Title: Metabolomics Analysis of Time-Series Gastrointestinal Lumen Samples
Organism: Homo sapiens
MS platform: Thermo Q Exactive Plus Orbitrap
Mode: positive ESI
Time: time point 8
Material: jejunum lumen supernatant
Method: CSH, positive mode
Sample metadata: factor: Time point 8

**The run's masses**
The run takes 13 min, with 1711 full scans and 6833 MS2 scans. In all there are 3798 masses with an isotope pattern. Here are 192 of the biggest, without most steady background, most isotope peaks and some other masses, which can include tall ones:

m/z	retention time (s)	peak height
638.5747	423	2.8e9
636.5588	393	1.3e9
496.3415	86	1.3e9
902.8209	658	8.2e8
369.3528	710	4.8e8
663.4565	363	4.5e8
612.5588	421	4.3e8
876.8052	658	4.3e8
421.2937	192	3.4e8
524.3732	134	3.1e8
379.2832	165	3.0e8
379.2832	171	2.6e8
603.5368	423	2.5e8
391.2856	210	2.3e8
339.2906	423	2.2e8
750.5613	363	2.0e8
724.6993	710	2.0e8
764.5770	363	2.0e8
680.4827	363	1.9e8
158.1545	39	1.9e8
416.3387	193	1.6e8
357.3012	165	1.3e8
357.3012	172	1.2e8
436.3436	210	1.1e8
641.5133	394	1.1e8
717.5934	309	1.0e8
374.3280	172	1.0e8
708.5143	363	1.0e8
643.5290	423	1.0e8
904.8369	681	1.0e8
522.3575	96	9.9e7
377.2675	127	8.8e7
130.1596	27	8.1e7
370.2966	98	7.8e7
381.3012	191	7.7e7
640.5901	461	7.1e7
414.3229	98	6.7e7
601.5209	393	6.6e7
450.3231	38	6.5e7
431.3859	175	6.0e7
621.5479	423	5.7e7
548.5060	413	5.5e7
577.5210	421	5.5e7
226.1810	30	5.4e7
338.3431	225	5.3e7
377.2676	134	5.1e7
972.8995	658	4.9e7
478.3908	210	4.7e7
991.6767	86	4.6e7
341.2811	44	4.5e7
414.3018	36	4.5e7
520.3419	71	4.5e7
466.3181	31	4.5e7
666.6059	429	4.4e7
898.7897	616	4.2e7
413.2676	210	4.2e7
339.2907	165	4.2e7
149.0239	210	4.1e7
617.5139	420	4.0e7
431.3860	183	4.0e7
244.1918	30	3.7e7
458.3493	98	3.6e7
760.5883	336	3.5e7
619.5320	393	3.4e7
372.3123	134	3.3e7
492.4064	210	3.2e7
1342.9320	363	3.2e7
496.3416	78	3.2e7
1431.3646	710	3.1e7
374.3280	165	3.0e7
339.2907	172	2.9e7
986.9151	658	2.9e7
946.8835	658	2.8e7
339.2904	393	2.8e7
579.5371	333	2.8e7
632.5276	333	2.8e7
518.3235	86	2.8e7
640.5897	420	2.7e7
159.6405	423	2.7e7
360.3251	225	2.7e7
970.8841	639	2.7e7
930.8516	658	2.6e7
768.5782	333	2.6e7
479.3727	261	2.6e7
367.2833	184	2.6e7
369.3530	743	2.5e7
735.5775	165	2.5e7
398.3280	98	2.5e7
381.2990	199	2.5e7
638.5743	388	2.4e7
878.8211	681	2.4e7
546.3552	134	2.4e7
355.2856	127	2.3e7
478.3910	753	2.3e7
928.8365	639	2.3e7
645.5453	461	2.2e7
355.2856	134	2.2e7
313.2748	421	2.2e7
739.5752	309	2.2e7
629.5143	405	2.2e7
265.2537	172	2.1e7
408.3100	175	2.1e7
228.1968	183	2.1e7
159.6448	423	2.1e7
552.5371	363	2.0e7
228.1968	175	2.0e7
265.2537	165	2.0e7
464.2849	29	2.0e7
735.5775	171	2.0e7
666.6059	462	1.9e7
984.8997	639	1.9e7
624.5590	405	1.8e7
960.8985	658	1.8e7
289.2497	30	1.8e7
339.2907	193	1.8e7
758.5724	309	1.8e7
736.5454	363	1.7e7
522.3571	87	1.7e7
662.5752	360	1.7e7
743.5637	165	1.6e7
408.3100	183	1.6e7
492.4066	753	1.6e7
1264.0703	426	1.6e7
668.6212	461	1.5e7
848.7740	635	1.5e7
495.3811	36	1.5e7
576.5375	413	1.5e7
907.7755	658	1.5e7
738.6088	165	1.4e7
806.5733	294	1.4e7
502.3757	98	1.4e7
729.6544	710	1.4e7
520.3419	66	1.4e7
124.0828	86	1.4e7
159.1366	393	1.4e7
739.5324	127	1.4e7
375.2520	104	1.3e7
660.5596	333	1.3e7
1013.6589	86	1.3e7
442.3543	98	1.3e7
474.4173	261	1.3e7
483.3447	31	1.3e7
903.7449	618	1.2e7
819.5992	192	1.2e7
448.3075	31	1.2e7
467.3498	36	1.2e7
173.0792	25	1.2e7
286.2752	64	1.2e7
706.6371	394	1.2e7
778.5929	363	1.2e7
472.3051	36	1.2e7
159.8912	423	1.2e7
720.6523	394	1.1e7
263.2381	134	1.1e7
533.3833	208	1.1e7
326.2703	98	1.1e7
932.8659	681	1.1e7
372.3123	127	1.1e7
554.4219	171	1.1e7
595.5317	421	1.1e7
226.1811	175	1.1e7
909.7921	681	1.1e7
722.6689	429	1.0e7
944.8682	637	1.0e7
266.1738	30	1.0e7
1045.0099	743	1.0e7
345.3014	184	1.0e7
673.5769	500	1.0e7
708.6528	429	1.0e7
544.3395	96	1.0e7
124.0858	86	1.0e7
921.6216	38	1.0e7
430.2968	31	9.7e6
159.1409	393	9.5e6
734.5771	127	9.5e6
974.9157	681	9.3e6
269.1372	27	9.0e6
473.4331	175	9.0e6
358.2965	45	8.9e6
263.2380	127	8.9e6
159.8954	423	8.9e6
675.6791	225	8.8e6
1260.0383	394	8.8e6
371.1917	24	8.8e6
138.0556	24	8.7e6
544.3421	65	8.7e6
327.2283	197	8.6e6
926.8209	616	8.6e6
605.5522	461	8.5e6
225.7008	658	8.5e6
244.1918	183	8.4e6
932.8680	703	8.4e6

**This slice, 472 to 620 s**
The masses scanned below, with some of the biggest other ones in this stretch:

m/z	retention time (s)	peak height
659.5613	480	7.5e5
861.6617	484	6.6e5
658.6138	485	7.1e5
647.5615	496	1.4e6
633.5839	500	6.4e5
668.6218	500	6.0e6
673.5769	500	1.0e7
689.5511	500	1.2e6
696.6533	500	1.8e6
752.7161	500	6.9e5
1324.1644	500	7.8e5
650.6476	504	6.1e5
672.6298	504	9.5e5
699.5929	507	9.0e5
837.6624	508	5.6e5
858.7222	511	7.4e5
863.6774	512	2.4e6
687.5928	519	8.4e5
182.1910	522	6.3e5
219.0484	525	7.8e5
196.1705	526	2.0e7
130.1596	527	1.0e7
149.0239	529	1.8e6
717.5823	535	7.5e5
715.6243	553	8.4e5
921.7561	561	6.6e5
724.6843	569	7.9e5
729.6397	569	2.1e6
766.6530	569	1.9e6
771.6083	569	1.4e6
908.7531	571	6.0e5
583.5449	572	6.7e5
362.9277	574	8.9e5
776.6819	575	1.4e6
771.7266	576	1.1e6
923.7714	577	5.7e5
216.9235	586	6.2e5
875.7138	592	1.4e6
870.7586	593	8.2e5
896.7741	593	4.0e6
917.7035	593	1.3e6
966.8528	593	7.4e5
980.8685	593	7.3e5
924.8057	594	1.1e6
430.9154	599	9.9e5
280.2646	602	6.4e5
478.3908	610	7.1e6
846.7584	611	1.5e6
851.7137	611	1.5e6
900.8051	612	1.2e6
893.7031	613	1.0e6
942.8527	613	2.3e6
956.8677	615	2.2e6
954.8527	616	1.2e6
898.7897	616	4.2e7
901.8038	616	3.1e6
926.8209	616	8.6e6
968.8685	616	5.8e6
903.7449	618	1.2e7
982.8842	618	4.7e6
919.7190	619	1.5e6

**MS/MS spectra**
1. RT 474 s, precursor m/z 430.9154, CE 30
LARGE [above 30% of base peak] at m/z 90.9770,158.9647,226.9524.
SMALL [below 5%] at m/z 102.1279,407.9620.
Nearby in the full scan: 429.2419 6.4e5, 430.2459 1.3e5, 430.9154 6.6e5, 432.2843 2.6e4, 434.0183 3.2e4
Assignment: Likely salt cluster ion. Confidence 0.84.

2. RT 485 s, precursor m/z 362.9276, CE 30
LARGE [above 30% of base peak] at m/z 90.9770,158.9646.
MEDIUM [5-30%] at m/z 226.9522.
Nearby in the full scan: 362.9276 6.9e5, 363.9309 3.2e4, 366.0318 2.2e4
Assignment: Likely salt cluster ion. Confidence 0.80.

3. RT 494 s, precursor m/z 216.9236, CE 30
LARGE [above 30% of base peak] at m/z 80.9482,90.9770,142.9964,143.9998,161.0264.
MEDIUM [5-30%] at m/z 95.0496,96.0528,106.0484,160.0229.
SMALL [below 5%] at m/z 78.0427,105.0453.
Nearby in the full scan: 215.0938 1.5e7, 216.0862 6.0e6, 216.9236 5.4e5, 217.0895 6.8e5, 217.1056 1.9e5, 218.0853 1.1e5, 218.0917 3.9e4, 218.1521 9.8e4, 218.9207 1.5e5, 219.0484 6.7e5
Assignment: Likely salt cluster ion: C2O2ClF3Na3+. Confidence 0.97. The spectrum may be mixed.

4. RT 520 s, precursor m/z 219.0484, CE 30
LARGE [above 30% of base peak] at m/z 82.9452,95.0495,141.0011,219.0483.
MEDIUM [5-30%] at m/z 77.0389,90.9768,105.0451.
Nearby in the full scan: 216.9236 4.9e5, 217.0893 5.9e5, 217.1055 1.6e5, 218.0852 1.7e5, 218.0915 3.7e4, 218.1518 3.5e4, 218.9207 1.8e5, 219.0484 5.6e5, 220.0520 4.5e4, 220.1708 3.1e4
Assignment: [M+H]+ of C12H10O2S: Diphenylsulfone, O=S(=O)(c1ccccc1)c1ccccc1. Confidence 0.91.
Structure candidates for C12H10O2S [M+H]+, most likely first:
Diphenylsulfone, O=S(=O)(c1ccccc1)c1ccccc1 0.91
not listed 0.09
Fragment ions:
77.0389: C6H5+ phenyl
95.0495: C6H7O+
141.0011: C6H5O2S+ (piece *S(=O)(=O)c1ccccc1)
219.0483: C12H11O2S+ (precursor)

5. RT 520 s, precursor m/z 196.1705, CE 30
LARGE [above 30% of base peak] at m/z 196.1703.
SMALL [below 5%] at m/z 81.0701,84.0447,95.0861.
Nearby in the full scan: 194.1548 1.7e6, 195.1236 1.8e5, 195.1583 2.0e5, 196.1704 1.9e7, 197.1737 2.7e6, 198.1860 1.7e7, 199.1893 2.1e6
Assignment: The ion is C12H22NO+. Confidence 1.00.
Fragment ions:
81.0701: C6H9+
84.0447: C4H6NO+
95.0861: C7H11+
196.1703: C12H22NO+ (precursor)

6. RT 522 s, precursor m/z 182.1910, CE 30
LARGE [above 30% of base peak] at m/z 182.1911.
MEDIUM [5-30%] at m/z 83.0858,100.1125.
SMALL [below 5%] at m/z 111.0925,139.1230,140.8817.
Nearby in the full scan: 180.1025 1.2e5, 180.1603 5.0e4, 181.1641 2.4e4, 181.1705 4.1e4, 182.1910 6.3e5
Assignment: The ion is C12H24N+. Confidence 1.00.
Fragment ions:
83.0858: C6H11+
100.1125: C6H14N+
182.1911: C12H24N+ (precursor)

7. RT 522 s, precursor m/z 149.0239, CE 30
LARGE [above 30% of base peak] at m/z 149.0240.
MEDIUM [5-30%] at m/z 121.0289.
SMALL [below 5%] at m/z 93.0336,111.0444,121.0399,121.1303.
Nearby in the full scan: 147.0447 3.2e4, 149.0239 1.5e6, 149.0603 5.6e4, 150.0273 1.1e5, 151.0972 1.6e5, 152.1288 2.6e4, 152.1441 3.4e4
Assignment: The ion is C8H5O3+. May be an in-source fragment. Confidence 1.00.
Fragment ions:
93.0336: C6H5O+
121.0289: C7H5O2+
149.0240: C8H5O3+ (precursor)

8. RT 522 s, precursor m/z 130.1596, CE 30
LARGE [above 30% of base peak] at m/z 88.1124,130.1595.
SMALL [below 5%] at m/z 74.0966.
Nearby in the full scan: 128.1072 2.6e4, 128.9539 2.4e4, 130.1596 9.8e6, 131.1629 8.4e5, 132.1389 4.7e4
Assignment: The ion is C8H20N+. Confidence 1.00. Likely class: Organonitrogen compounds.
Fragment ions:
74.0966: C4H12N+
88.1124: C5H14N+
130.1595: C8H20N+ (precursor)

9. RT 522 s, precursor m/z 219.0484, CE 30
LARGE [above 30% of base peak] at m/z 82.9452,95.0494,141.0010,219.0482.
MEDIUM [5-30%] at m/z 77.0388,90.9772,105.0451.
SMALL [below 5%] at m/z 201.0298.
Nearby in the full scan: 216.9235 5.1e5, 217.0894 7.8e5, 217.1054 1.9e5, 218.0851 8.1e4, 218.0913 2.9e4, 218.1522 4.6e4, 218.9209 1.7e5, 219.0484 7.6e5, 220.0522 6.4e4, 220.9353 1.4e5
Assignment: [M+H]+ of C12H10O2S: Diphenylsulfone, O=S(=O)(c1ccccc1)c1ccccc1. Confidence 0.91.
Structure candidates for C12H10O2S [M+H]+, most likely first:
Diphenylsulfone, O=S(=O)(c1ccccc1)c1ccccc1 0.91
not listed 0.09
Fragment ions:
77.0388: C6H5+ phenyl
95.0494: C6H7O+
141.0010: C6H5O2S+ (piece *S(=O)(=O)c1ccccc1)
219.0482: C12H11O2S+ (precursor)

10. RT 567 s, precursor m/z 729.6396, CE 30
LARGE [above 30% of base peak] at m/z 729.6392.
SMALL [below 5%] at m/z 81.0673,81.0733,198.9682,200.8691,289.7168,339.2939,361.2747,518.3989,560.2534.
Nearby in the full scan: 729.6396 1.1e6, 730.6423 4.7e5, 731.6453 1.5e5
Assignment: The ion is C45H86NaO5+. Another ion of the same compound would help confirm this.

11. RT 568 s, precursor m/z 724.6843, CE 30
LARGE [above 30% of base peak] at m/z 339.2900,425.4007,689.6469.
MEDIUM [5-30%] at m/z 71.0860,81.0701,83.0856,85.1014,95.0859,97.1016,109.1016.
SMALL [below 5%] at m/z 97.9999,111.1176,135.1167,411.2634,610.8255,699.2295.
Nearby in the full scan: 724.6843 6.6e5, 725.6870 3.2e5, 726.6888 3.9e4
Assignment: Fragments are those of a diacylglycerol. Mass fits DG 18:1_24:0, C45H86O5, as [M+NH4]+.
Fragment ions:
71.0860: C5H11+
81.0701: C6H9+
83.0856: C6H11+
85.1014: C6H13+
95.0859: C7H11+
97.1016: C7H13+
109.1016: C8H13+
339.2900: C21H39O3+
425.4007: C27H53O3+
689.6469: C45H85O4+

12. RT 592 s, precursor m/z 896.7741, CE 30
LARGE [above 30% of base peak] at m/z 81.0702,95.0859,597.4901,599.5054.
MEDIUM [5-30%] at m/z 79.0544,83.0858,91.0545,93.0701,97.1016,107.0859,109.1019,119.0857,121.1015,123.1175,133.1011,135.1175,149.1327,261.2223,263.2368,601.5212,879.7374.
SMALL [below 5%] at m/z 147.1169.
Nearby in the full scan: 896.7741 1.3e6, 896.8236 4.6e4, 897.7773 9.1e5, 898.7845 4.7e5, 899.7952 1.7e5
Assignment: Level 3: TG 54:6 | C57H98O6 | [M+NH4]+.
Fragment ions:
79.0544: C6H7+
81.0702: C6H9+
83.0858: C6H11+
91.0545: C7H7+
93.0701: C7H9+
95.0859: C7H11+
97.1016: C7H13+
107.0859: C8H11+
109.1019: C8H13+
119.0857: C9H11+
121.1015: C9H13+
123.1175: C9H15+
133.1011: C10H13+
135.1175: C10H15+
147.1169: C11H15+
149.1327: C11H17+
261.2223: C18H29O+
597.4901: C39H65O4+
599.5054: C39H67O4+
601.5212: C39H69O4+

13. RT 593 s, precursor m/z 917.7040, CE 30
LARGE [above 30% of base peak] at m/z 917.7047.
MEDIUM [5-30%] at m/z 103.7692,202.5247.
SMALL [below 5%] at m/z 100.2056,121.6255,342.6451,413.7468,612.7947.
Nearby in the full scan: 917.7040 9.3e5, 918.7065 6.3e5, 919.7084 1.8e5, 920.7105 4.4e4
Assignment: Elutes with scan 12, and the two masses fit one molecule, C57H98O6, as [M+NH4]+ there and [M+K]+ here. So this ion is probably C57H98KO6+.

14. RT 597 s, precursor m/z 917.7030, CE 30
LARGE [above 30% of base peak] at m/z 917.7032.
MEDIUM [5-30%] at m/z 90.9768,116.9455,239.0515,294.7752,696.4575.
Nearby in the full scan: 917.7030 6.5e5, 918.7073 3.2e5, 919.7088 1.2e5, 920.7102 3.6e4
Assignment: Elutes with scan 12, and the two masses fit one molecule, C57H98O6, as [M+NH4]+ there and [M+K]+ here. That would make the ion C57H98KO6+.

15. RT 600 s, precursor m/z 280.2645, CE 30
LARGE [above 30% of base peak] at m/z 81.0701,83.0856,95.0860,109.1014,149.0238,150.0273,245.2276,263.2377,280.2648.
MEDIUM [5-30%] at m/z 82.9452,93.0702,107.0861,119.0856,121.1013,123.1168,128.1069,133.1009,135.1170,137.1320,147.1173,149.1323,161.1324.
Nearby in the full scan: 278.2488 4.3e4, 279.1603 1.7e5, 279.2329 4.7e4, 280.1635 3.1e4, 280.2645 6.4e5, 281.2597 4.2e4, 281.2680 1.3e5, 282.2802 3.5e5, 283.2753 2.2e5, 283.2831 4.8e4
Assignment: The ion is C18H34NO+. Confidence 0.97.
Fragment ions:
81.0701: C6H9+
83.0856: C6H11+
93.0702: C7H9+
95.0860: C7H11+
107.0861: C8H11+
109.1014: C8H13+
119.0856: C9H11+
121.1013: C9H13+
123.1168: C9H15+
128.1069: C7H14NO+
133.1009: C10H13+
135.1170: C10H15+
137.1320: C10H17+
147.1173: C11H15+
149.1323: C11H17+
245.2276: C18H29+
263.2377: C18H31O+
280.2648: C18H34NO+ (precursor)

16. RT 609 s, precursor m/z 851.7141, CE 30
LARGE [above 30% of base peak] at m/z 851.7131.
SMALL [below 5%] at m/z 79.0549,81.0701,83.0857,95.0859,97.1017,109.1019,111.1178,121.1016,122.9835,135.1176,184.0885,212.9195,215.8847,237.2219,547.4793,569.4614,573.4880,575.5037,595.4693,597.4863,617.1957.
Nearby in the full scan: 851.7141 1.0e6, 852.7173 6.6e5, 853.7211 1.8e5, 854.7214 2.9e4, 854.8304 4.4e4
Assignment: Ion C53H96NaO6+, likely [M+Na]+ of C53H96O6; structure open. Confidence 0.90.
Fragment ions:
79.0549: C6H7+
81.0701: C6H9+
83.0857: C6H11+
95.0859: C7H11+
97.1017: C7H13+
109.1019: C8H13+
111.1178: C8H15+
121.1016: C9H13+
135.1176: C10H15+
184.0885: C13H12O+•
237.2219: C16H29O+
573.4880: C35H66NaO4+
575.5037: C35H68NaO4+
597.4863: C37H66NaO4+
851.7131: C53H96NaO6+ (precursor)

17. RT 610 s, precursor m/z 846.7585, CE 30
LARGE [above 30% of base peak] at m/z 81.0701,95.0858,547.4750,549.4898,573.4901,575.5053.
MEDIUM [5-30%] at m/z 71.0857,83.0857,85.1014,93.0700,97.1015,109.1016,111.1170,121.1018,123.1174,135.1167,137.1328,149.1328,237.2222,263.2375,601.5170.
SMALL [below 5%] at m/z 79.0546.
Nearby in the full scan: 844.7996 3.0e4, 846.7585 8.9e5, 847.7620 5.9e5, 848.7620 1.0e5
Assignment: Appears at about the same time as scan 16, and the two masses fit one molecule, C53H96O6, as [M+Na]+ there and [M+NH4]+ here. triacylglycerol; TG 50:3; C53H96O6; [M+NH4]+. Only the total of carbons and double bonds is known.
Fragment ions:
71.0857: C5H11+
81.0701: C6H9+
83.0857: C6H11+
85.1014: C6H13+
93.0700: C7H9+
95.0858: C7H11+
97.1015: C7H13+
109.1016: C8H13+
111.1170: C8H15+
121.1018: C9H13+
123.1174: C9H15+
135.1167: C10H15+
137.1328: C10H17+
149.1328: C11H17+
237.2222: C16H29O+
263.2375: C18H31O+
547.4750: C35H63O4+
549.4898: C35H65O4+
573.4901: C37H65O4+
575.5053: C37H67O4+

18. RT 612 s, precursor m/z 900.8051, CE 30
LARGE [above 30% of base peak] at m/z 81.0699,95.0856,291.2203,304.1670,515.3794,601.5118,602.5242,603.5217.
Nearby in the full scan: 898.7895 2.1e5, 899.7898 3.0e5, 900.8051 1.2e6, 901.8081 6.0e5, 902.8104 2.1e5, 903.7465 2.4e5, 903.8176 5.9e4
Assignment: Tentative composition C57H106NO6+.

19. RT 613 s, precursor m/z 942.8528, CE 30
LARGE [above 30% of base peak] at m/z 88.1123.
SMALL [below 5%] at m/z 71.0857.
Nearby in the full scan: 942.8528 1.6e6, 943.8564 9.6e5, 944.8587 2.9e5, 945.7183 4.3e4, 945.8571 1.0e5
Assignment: Tentative composition C60H112NO6+. Confidence 0.83.

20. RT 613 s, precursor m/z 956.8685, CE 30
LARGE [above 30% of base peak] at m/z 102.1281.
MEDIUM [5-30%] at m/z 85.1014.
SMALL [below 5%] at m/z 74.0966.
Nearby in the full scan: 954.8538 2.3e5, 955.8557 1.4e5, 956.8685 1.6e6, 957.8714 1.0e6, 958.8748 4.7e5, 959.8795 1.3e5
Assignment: Tentative composition C61H114NO6+. Confidence 0.88.
Fragment ions:
85.1014: C6H13+

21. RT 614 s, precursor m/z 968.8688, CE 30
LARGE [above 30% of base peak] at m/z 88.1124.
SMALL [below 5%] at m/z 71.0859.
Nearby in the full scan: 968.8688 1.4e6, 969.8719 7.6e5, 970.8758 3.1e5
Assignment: Tentative composition C62H114NO6+. Confidence 0.82. Likely class: Glycerolipids.

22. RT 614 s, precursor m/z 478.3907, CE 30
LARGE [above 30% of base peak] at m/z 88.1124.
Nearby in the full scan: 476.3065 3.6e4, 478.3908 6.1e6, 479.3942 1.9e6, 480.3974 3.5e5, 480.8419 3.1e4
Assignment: Tentative composition C29H52NO4+. Confidence 0.81.
Fragment ions:
88.1124: C5H14N+

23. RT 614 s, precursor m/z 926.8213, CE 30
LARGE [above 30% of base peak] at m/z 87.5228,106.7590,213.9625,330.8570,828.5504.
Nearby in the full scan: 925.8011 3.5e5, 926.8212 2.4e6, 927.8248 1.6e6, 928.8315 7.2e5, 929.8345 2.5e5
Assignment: Tentative composition C59H108NO6+. Much of the strong signal is not assigned to this ion.

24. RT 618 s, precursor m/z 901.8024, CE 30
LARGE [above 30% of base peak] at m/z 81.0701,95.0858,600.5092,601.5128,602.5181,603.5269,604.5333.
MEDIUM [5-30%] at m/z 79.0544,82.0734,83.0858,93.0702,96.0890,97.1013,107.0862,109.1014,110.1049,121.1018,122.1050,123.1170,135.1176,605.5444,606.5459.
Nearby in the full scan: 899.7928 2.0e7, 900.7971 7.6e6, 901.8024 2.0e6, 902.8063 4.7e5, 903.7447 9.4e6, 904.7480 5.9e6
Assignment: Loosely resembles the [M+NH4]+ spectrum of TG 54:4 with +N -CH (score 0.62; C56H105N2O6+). Small ions: 135.1176 C10H15+, 123.1170 C9H15+, 121.1018 C9H13+, 109.1014 C8H13+, 107.0862 C8H11+, 97.1013 C7H13+, 95.0858 C7H11+, 93.0702 C7H9+, 83.0858 C6H11+, 81.0701 C6H9+, 79.0544 C6H7+.

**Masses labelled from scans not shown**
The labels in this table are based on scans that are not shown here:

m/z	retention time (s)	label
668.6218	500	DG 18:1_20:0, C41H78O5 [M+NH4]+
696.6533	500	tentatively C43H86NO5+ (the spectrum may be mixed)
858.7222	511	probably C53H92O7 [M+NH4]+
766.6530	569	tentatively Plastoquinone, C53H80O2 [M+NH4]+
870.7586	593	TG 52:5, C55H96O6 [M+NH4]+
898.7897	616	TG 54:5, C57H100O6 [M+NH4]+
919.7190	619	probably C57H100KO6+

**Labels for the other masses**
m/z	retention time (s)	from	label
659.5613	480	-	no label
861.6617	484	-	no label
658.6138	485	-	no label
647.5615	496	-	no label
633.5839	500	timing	probably [M+H-H2O]+ of the molecule that gives 668.6218 (DG 18:1_20:0)
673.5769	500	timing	probably [M+Na]+ of the molecule that gives 668.6218 (DG 18:1_20:0)
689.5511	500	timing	probably [M+K]+ of the molecule that gives 668.6218 (DG 18:1_20:0)
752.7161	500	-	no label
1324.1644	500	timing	probably [2M+Na]+ of the molecule that gives 668.6218 (DG 18:1_20:0)
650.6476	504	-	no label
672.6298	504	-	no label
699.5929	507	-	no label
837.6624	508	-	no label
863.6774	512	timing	probably [M+Na]+ of the molecule that gives 858.7222 (C53H92O7)
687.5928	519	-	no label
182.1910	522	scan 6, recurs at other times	C12H24N+ (perhaps background, or a peak's tail)
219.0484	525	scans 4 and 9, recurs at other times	Diphenylsulfone, C12H10O2S [M+H]+, usually a lab contaminant (perhaps background, or a peak's tail)
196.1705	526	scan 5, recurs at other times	C12H22NO+ (perhaps background, or a peak's tail)
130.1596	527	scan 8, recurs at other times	C8H20N+ (perhaps background, or a peak's tail)
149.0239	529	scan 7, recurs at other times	C8H5O3+ (perhaps background, or a peak's tail)
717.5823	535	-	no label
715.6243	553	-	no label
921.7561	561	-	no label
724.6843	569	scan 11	DG 18:1_24:0, C45H86O5 [M+NH4]+
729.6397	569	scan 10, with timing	probably [M+Na]+ of the molecule that gives 724.6843 (DG 18:1_24:0)
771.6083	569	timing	probably [M+Na]+ of the molecule that gives 766.6530 (tentatively Plastoquinone)
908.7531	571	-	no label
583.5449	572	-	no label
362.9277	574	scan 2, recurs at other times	probably a salt cluster ion (perhaps background, or a peak's tail)
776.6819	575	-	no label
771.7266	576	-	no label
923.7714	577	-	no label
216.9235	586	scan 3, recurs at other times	probably a salt cluster ion (perhaps background, or a peak's tail)
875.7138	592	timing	probably [M+Na]+ of the molecule that gives 870.7586 (TG 52:5)
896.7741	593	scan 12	TG 54:6, C57H98O6 [M+NH4]+
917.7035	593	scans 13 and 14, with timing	probably [M+K]+ of the molecule that gives 896.7741 (TG 54:6)
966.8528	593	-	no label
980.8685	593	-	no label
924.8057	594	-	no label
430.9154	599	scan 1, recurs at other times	probably a salt cluster ion (perhaps background, or a peak's tail)
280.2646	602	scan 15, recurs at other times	C18H34NO+ (perhaps background, or a peak's tail)
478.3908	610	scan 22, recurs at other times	tentatively C29H52NO4+ (perhaps background, or a peak's tail)
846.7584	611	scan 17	TG 50:3, C53H96O6 [M+NH4]+
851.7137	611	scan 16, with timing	probably [M+Na]+ of the molecule that gives 846.7584 (TG 50:3)
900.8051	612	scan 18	tentatively C57H106NO6+
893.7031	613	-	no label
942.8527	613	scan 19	tentatively C60H112NO6+
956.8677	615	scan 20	tentatively C61H114NO6+
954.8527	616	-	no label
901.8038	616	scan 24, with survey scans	probably an isotope peak of 898.7897
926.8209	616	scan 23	tentatively C59H108NO6+ (the spectrum may be mixed)
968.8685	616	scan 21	tentatively C62H114NO6+
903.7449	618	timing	probably [M+Na]+ of the molecule that gives 898.7897 (TG 54:5)
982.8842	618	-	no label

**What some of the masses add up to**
- At 500 s, 5 masses probably come from one molecule, DG 18:1_20:0 (C41H78O5): 668.6218 [M+NH4]+, 673.5769 [M+Na]+, 689.5511 [M+K]+, 633.5839 [M+H-H2O]+ and 1324.1644 [2M+Na]+.
- At 511 s, 2 masses probably come from one molecule, C53H92O7: 858.7222 [M+NH4]+ and 863.6774 [M+Na]+.
- At 569 s, 2 masses probably come from one molecule, DG 18:1_24:0 (C45H86O5): 724.6843 [M+NH4]+ and 729.6397 [M+Na]+.
- At 569 s, 2 masses probably come from one molecule, tentatively Plastoquinone (C53H80O2): 766.6530 [M+NH4]+ and 771.6083 [M+Na]+.
- At 593 s, 2 masses probably come from one molecule, TG 52:5 (C55H96O6): 870.7586 [M+NH4]+ and 875.7138 [M+Na]+.
- At 593 s, 2 masses probably come from one molecule, TG 54:6 (C57H98O6): 896.7741 [M+NH4]+ and 917.7035 [M+K]+.
- At 611 s, 2 masses probably come from one molecule, TG 50:3 (C53H96O6): 846.7584 [M+NH4]+ and 851.7137 [M+Na]+.
- At 616 s, 2 masses probably come from one molecule, TG 54:5 (C57H100O6): 898.7897 [M+NH4]+ and 903.7449 [M+Na]+.